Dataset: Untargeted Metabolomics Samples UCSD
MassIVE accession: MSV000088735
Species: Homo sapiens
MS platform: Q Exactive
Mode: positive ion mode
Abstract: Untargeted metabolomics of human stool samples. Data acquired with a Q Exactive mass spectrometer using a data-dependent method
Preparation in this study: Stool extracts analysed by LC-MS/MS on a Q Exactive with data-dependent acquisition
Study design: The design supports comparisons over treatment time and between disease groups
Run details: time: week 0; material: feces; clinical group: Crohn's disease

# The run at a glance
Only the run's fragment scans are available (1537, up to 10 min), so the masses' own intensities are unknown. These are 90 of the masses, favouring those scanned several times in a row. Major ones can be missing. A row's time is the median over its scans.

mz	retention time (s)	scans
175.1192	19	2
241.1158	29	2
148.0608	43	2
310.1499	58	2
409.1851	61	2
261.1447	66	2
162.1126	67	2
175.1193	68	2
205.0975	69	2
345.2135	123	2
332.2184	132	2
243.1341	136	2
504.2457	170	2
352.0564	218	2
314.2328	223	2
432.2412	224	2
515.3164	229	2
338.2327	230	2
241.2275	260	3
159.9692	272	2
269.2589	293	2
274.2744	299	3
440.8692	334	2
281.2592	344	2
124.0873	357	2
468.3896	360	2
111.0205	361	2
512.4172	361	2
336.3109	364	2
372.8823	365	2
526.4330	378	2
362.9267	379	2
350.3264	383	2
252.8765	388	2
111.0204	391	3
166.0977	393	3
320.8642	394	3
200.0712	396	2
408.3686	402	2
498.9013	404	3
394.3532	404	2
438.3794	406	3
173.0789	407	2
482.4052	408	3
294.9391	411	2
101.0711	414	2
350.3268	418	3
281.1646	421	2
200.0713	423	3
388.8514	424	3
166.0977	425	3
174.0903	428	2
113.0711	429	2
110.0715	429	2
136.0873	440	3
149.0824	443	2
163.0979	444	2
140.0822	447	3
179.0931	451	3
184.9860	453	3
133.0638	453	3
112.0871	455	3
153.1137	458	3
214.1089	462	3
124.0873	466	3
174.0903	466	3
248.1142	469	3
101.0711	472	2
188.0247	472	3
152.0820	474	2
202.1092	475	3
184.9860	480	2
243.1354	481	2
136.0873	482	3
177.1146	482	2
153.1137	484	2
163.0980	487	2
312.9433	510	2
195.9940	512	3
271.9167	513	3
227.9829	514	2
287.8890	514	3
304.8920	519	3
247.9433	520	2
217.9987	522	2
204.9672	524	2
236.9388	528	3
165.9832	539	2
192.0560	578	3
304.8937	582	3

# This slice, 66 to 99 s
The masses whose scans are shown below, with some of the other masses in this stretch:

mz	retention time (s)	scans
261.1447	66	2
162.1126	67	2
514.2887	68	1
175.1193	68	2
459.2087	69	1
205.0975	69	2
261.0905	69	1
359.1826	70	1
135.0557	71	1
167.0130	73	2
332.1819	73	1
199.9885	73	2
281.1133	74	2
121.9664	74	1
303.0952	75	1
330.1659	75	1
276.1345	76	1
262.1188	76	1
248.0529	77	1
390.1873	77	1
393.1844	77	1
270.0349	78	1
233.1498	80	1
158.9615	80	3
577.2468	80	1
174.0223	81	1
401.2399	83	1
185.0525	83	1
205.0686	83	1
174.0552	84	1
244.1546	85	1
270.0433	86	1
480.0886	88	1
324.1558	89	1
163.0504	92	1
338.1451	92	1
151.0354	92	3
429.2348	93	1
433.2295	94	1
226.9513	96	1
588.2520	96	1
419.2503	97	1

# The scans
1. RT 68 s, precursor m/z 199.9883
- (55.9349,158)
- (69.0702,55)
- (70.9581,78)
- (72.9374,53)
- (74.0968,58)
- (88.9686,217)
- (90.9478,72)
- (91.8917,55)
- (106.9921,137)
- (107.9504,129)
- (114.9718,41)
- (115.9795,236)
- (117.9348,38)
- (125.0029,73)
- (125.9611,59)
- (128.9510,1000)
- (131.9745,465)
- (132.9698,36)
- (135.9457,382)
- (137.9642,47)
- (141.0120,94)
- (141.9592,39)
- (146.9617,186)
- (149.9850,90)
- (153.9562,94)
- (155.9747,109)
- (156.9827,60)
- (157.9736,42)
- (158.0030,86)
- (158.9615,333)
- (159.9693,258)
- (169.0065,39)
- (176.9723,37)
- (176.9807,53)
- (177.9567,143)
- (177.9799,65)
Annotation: Likely inorganic or metal-containing ion. (p = 0.80)

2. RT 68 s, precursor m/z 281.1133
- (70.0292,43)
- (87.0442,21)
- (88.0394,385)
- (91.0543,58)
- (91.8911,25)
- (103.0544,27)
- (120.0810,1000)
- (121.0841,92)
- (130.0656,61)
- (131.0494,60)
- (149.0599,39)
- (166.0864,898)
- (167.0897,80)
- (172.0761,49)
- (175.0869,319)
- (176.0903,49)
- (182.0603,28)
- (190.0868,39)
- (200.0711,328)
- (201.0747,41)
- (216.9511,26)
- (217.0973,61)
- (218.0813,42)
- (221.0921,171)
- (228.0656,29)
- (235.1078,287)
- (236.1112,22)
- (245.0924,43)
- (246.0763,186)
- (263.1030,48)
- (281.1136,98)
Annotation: [M+H]+ of Asp-Phe (C13H16N2O5); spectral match. NC(CC(=O)O)C(O)=NC(Cc1ccccc1)C(=O)O.
Fragment ions:
  70.0292 = C3H4NO+
  88.0394 = C3H6NO2+
  91.0543 = C7H7+ benzyl/tropylium
  103.0544 = C8H7+
  120.0810 = C8H10N+ phenylalanine immonium
  130.0656 = C9H8N+
  131.0494 = C9H7O+
  149.0599 = C9H9O2+ (*C(Cc1ccccc1)C(=O)O)
  166.0864 = C9H12NO2+
  172.0761 = C11H10NO+
  175.0869 = C10H11N2O+
  182.0603 = C12H8NO+
  190.0868 = C11H12NO2+ (C2H5NO3 lost)
  200.0711 = C12H10NO2+
  217.0973 = C12H13N2O2+ (CH2O2 + H2O lost)
  218.0813 = C12H12NO3+ (CH5NO2 lost)
  221.0921 = C11H13N2O3+ (*C(N)C(O)=NC(Cc1ccccc1)C(=O)O)
  228.0656 = C13H10NO3+ (2 H2O + NH3 lost)
  235.1078 = C12H15N2O3+ (CH2O2 lost)
  245.0924 = C13H13N2O3+ (2 H2O lost)
  246.0763 = C13H12NO4+ (H2O + NH3 lost)
  263.1030 = C13H15N2O4+ (H2O lost)
  281.1136 = C13H17N2O5+ (precursor)

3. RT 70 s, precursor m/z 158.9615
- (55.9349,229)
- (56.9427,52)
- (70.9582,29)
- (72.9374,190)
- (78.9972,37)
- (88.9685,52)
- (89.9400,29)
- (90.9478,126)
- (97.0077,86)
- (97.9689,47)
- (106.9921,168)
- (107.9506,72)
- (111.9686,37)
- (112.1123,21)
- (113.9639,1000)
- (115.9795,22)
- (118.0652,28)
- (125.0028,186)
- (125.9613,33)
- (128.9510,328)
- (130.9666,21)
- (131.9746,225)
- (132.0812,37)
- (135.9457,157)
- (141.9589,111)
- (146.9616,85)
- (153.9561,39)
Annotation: Likely salt cluster ion. (p = 0.80)

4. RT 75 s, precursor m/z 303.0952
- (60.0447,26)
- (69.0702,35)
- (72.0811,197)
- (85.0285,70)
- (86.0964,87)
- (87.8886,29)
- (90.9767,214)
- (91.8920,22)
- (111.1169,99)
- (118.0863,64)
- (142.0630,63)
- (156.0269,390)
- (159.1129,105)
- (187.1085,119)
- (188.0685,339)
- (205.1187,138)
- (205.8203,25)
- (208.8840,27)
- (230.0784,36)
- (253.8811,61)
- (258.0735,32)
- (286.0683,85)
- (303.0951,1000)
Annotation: Elutes with scan 2, and together they fit one molecule, C13H16N2O5, as [M+H]+ there and [M+Na]+ here. That would make the ion C13H16N2NaO5+.
Candidates for C13H16N2O5 [M+Na]+, with the chance of each:
  beta-aspartyl-phenylalanine, NC(CC(=O)NC(Cc1ccccc1)C(=O)O)C(=O)O 0.06
  Asp-Phe, NC(CC(=O)O)C(=O)NC(Cc1ccccc1)C(=O)O 0.05
  none of these 0.89
Fragment ions:
  60.0447 = C2H6NO+
  69.0702 = C5H9+
  72.0811 = C4H10N+
  85.0285 = C4H5O2+
  86.0964 = C5H12N+
  118.0863 = C5H12NO2+
  142.0630 = C8H9NNa+
  156.0269 = C4H7NNaO4+
  188.0685 = C9H11NNaO2+
  230.0784 = C11H13NNaO3+ (C2H3NO2 lost)
  258.0735 = C12H13NNaO4+ (CH3NO lost)
  286.0683 = C13H13NNaO5+ (NH3 lost)
  303.0951 = C13H16N2NaO5+ (precursor)

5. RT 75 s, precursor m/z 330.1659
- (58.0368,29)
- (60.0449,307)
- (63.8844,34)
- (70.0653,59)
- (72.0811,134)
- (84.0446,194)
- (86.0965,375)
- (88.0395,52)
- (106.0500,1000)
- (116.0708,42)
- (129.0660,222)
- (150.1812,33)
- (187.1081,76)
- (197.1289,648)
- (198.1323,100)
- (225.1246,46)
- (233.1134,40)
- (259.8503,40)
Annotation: The ion is C14H24N3O6+. (p = 0.97).
Fragment ions:
  60.0449 = C2H6NO+
  70.0653 = C4H8N+
  72.0811 = C4H10N+
  84.0446 = C4H6NO+
  86.0965 = C5H12N+
  88.0395 = C3H6NO2+
  106.0500 = C3H8NO3+
  116.0708 = C5H10NO2+
  129.0660 = C5H9N2O2+
  187.1081 = C8H15N2O3+
  197.1289 = C10H17N2O2+
  225.1246 = C11H17N2O3+
  233.1134 = C9H17N2O5+ (C5H7NO lost)

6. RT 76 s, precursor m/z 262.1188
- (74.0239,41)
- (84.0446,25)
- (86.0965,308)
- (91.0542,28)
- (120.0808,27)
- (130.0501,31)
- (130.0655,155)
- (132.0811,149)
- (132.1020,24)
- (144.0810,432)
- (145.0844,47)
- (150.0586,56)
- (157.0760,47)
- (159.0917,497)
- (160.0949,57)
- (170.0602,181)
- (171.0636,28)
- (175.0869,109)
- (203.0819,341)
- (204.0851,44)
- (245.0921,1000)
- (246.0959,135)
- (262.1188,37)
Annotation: Tentative: Trp-gly (C13H15N3O3, [M+H]+), NC(Cc1c[nH]c2ccccc12)C(=O)NCC(=O)O, or a close isomer.
Fragment ions:
  74.0239 = C2H4NO2+
  130.0655 = C9H8N+
  132.0811 = C9H10N+
  144.0810 = C10H10N+
  159.0917 = C10H11N2+
  170.0602 = C11H8NO+ (C2H8N2O2 lost)
  203.0819 = C11H11N2O2+ (C2H5NO lost)
  245.0921 = C13H13N2O3+ (NH3 lost)
  262.1188 = C13H16N3O3+ (precursor)

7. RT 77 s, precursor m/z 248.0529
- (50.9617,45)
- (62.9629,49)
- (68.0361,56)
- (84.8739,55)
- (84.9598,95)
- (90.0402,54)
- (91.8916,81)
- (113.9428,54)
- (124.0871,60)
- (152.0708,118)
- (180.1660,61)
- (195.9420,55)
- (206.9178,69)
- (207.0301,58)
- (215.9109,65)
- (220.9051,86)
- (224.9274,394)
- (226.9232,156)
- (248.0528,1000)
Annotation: Likely inorganic or metal-containing ion. (p = 0.65)

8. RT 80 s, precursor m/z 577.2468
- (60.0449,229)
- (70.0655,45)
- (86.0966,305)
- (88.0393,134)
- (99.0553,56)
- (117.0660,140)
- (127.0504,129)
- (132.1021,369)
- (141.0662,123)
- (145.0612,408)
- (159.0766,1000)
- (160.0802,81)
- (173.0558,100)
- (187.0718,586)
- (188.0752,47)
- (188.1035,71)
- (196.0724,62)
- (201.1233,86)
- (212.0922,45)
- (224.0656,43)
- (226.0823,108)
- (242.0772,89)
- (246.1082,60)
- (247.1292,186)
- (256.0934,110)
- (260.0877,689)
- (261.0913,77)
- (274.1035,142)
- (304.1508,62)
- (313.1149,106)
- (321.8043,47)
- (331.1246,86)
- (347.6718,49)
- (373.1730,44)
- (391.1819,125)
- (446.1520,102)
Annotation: Ion C22H37N6O12+, likely [M+H]+ of C22H36N6O12; structure open. (p = 0.99).
Fragment ions:
  60.0449 = C2H6NO+
  70.0655 = C4H8N+
  86.0966 = C5H12N+
  88.0393 = C3H6NO2+
  99.0553 = C4H7N2O+
  117.0660 = C4H9N2O2+
  127.0504 = C5H7N2O2+
  132.1021 = C6H14NO2+
  141.0662 = C6H9N2O2+
  145.0612 = C5H9N2O3+
  159.0766 = C6H11N2O3+
  173.0558 = C6H9N2O4+
  187.0718 = C7H11N2O4+
  188.1035 = C7H14N3O3+
  196.0724 = C8H10N3O3+
  201.1233 = C9H17N2O3+
  212.0922 = C10H14NO4+
  226.0823 = C9H12N3O4+
  242.0772 = C9H12N3O5+
  246.1082 = C9H16N3O5+
  247.1292 = C10H19N2O5+
  256.0934 = C10H14N3O5+
  260.0877 = C9H14N3O6+
  274.1035 = C10H16N3O6+
  304.1508 = C12H22N3O6+
  313.1149 = C12H17N4O6+
  373.1730 = C15H25N4O7+
  446.1520 = C16H24N5O10+

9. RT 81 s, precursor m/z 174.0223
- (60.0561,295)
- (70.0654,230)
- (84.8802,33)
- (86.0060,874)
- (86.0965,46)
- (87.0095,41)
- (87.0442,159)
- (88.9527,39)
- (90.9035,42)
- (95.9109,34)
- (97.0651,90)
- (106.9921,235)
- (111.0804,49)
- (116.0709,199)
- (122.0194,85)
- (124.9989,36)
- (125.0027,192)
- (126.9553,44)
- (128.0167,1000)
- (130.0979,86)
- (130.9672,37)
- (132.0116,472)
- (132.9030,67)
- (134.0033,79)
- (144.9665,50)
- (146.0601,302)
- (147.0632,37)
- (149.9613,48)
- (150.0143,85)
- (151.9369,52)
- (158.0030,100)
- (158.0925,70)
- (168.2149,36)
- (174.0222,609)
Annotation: The ion is C6H8NO3S+. (p = 0.98).
Candidates for C6H7NO3S [M+H]+, with the chance of each:
  CC(=O)C1=NC(C(=O)O)CS1 (in silico) 0.16
  7-oxo-4-thia-1-azabicyclo[3.2.0]heptane-2-carboxylic acid, O=C(O)C1CSC2CC(=O)N21 0.11
  7-oxo-4-thia-1-azabicyclo[3.2.0]heptane-3-carboxylic acid, O=C(O)C1CN2C(=O)CC2S1 0.04
  none of these 0.69
Fragment ions:
  70.0654 = C4H8N+
  86.0060 = C3H4NS+ (C3H4O3 lost)
  87.0442 = C4H7O2+ (C2HNOS lost)
  128.0167 = C5H6NOS+ (CH2O2 lost)
  132.0116 = C4H6NO2S+ (C2H2O lost)
  158.0030 = C6H6O3S+•
  174.0222 = C6H8NO3S+ (precursor)

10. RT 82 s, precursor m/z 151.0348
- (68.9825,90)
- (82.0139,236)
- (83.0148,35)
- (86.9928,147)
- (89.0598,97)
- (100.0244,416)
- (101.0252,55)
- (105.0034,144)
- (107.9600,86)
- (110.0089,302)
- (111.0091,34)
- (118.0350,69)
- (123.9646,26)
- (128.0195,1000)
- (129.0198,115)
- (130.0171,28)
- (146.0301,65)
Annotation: Likely magnesium adduct ion: MgC5H7N2O2+. (p = 0.79)

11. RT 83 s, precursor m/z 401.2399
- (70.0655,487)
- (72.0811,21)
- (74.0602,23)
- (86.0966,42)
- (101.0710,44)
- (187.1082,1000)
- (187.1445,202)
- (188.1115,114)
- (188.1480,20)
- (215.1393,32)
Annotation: Ion C18H33N4O6+, likely [M+H]+ of C18H32N4O6; structure open. (p = 1.00). Class: Polypeptides.
Candidates for C18H32N4O6 [M+H]+, with the chance of each:
  CCC(C)C(NC(=O)C(N)C(C)O)C(=O)N1CCCC1C(=O)NC(C)C(=O)O (in silico) 0.08
  CC(C)CC(NC(=O)C(N)C(C)O)C(=O)N1CCCC1C(=O)NC(C)C(=O)O (in silico) 0.06
  none of these 0.86
Fragment ions:
  70.0655 = C4H8N+
  86.0966 = C5H12N+
  101.0710 = C4H9N2O+
  187.1082 = C8H15N2O3+
  187.1445 = C9H19N2O2+

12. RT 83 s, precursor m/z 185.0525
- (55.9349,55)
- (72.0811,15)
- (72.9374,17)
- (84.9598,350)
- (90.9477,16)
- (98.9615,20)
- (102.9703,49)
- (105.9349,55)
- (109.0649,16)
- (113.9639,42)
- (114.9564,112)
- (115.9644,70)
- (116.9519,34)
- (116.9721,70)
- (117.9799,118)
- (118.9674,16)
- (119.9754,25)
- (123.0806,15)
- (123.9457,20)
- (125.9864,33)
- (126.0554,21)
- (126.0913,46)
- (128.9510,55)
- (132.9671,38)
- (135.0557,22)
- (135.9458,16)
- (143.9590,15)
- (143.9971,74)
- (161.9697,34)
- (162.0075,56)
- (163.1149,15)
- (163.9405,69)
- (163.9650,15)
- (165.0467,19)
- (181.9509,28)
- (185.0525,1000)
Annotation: By mass alone: 126.0554 C6H8NO2+.

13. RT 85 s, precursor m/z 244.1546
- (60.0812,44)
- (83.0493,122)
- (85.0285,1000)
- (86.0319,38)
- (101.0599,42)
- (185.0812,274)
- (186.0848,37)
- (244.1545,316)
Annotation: [M]+ of CAR 5:1, C12H22NO4; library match, given at the level the spectrum supports.
Fragment ions:
  60.0812 = C3H10N+
  83.0493 = C5H7O+
  85.0285 = C4H5O2+
  101.0599 = C5H9O2+
  185.0812 = C9H13O4+ (C3H9N lost)
  244.1545 = C12H22NO4+ (precursor)

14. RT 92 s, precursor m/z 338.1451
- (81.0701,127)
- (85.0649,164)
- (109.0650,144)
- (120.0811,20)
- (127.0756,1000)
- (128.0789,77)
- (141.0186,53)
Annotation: Ion C13H24NO9+, likely [M+NH4]+ of C13H20O9; structure open. (p = 0.82).
Fragment ions:
  81.0701 = C6H9+
  85.0649 = C5H9O+
  109.0650 = C7H9O+
  127.0756 = C7H11O2+
  141.0186 = C6H5O4+

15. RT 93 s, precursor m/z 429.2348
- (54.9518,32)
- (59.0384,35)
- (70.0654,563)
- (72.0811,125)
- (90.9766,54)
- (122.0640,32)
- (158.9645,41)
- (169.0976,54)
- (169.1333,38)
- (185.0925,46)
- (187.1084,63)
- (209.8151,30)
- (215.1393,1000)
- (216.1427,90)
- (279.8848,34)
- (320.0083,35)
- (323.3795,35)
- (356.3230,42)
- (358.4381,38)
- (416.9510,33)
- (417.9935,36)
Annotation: Ion C19H33N4O7+, likely [M+H]+ of C19H32N4O7; structure open. (p = 0.97).
Candidates for C19H32N4O7 [M+H]+, with the chance of each:
  CC(C)C(N)C(=O)NC(CC(=O)O)C(=O)N1CCCC1C(=O)NC(C(=O)O)C(C)C (in silico) 0.22
  none of these 0.78
Fragment ions:
  70.0654 = C4H8N+
  72.0811 = C4H10N+
  169.0976 = C8H13N2O2+
  185.0925 = C8H13N2O3+
  187.1084 = C8H15N2O3+
  215.1393 = C10H19N2O3+

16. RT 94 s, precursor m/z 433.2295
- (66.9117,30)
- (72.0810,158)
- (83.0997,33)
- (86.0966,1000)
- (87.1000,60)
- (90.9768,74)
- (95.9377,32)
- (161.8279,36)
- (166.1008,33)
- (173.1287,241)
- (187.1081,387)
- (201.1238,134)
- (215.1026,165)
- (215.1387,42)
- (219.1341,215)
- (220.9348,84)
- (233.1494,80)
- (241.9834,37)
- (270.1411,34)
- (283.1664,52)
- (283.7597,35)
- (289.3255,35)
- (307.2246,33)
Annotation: Ion C18H33N4O8+, likely [M+H]+ of C18H32N4O8; structure open. (p = 0.95).
Candidates for C18H32N4O8 [M+H]+, with the chance of each:
  CCC(C)C(NC(=O)C(NC(=O)C(N)CC(=O)O)C(C)C)C(=O)NC(CO)C(=O)O (in silico) 0.06
  CC(C)CC(NC(=O)C(NC(=O)C(N)CC(=O)O)C(C)C)C(=O)NC(CO)C(=O)O (in silico) 0.04
  none of these 0.90
Fragment ions:
  72.0810 = C4H10N+
  86.0966 = C5H12N+
  173.1287 = C8H17N2O2+
  187.1081 = C8H15N2O3+
  201.1238 = C9H17N2O3+
  215.1026 = C9H15N2O4+
  215.1387 = C10H19N2O3+
  219.1341 = C9H19N2O4+
  233.1494 = C10H21N2O4+
  283.1664 = C14H23N2O4+

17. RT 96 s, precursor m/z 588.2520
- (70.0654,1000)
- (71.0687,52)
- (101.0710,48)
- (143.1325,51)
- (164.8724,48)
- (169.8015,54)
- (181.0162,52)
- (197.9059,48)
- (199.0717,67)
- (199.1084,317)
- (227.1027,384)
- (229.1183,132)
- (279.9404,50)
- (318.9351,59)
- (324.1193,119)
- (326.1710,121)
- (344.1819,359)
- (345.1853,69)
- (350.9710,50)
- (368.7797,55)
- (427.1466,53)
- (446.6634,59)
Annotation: Ion C24H38N5O12+, likely [M+H]+ of C24H37N5O12; structure open. (p = 0.96).
Candidates for C24H37N5O12 [M+H]+, with the chance of each:
  CC(C)C(NC(=O)C(CCC(=O)O)NC(=O)C1CCCN1C(=O)C(CC(=O)O)NC(=O)C(N)CCC(=O)O)C(=O)O (in silico) 0.17
  none of these 0.83
Fragment ions:
  70.0654 = C4H8N+
  101.0710 = C4H9N2O+
  199.0717 = C8H11N2O4+
  199.1084 = C9H15N2O3+
  227.1027 = C10H15N2O4+
  229.1183 = C10H17N2O4+
  324.1193 = C14H18N3O6+
  326.1710 = C15H24N3O5+
  344.1819 = C15H26N3O6+
  427.1466 = C17H23N4O9+

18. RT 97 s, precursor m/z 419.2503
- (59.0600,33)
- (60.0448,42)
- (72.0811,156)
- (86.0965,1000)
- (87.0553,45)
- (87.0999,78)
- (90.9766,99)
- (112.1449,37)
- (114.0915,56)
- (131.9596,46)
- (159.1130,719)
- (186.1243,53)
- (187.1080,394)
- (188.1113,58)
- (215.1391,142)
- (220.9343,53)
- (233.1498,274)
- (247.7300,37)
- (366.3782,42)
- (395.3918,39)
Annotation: Ion C18H35N4O7+, likely [M+H]+ of C18H34N4O7; structure open. (p = 0.98).
Fragment ions:
  60.0448 = C2H6NO+
  72.0811 = C4H10N+
  86.0965 = C5H12N+
  87.0553 = C3H7N2O+
  114.0915 = C6H12NO+
  159.1130 = C7H15N2O2+
  186.1243 = C8H16N3O2+
  187.1080 = C8H15N2O3+
  215.1391 = C10H19N2O3+
  233.1498 = C10H21N2O4+

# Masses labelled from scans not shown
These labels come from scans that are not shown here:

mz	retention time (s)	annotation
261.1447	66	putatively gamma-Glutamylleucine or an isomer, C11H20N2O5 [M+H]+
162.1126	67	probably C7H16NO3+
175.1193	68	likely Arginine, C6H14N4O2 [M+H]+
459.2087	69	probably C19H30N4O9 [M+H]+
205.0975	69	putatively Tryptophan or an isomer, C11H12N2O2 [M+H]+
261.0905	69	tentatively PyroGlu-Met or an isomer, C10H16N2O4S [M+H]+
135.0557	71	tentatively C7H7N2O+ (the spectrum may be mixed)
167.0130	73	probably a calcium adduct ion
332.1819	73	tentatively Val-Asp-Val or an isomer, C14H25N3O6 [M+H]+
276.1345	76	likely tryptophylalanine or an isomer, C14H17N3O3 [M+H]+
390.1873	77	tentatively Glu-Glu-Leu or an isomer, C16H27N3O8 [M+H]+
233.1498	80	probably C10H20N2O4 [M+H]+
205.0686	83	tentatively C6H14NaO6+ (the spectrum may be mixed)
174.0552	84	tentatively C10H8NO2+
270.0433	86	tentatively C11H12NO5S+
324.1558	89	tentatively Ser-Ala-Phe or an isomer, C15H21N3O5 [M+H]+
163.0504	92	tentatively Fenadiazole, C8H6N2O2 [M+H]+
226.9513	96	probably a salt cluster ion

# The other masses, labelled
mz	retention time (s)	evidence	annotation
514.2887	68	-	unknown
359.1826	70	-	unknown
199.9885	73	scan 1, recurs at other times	probably an inorganic or metal-containing ion (perhaps background, or a peak's tail)
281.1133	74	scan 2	putatively Asp-Phe, C13H16N2O5 [M+H]+
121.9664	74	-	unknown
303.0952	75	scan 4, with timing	probably [M+Na]+ of the molecule that gives 281.1133 (putatively Asp-Phe)
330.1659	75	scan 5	C14H24N3O6+
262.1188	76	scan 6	tentatively Trp-gly or an isomer, C13H15N3O3 [M+H]+
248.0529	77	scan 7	probably an inorganic or metal-containing ion
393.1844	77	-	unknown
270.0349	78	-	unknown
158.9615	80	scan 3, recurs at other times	probably a salt cluster ion (perhaps background, or a peak's tail)
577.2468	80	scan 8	probably C22H36N6O12 [M+H]+
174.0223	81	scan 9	C6H8NO3S+
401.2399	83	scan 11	probably C18H32N4O6 [M+H]+
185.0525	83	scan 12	unknown
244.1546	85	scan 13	putatively CAR 5:1, C12H22NO4 [M]+
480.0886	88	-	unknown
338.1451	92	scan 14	probably C13H20O9 [M+NH4]+
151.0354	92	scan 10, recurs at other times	probably a magnesium adduct ion (perhaps background, or a peak's tail)
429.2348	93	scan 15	probably C19H32N4O7 [M+H]+
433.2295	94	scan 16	probably C18H32N4O8 [M+H]+
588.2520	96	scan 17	probably C24H37N5O12 [M+H]+
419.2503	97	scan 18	probably C18H34N4O7 [M+H]+

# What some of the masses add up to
- At 74 s, 2 masses probably come from one molecule, putatively Asp-Phe (C13H16N2O5): 281.1133 [M+H]+ and 303.0952 [M+Na]+.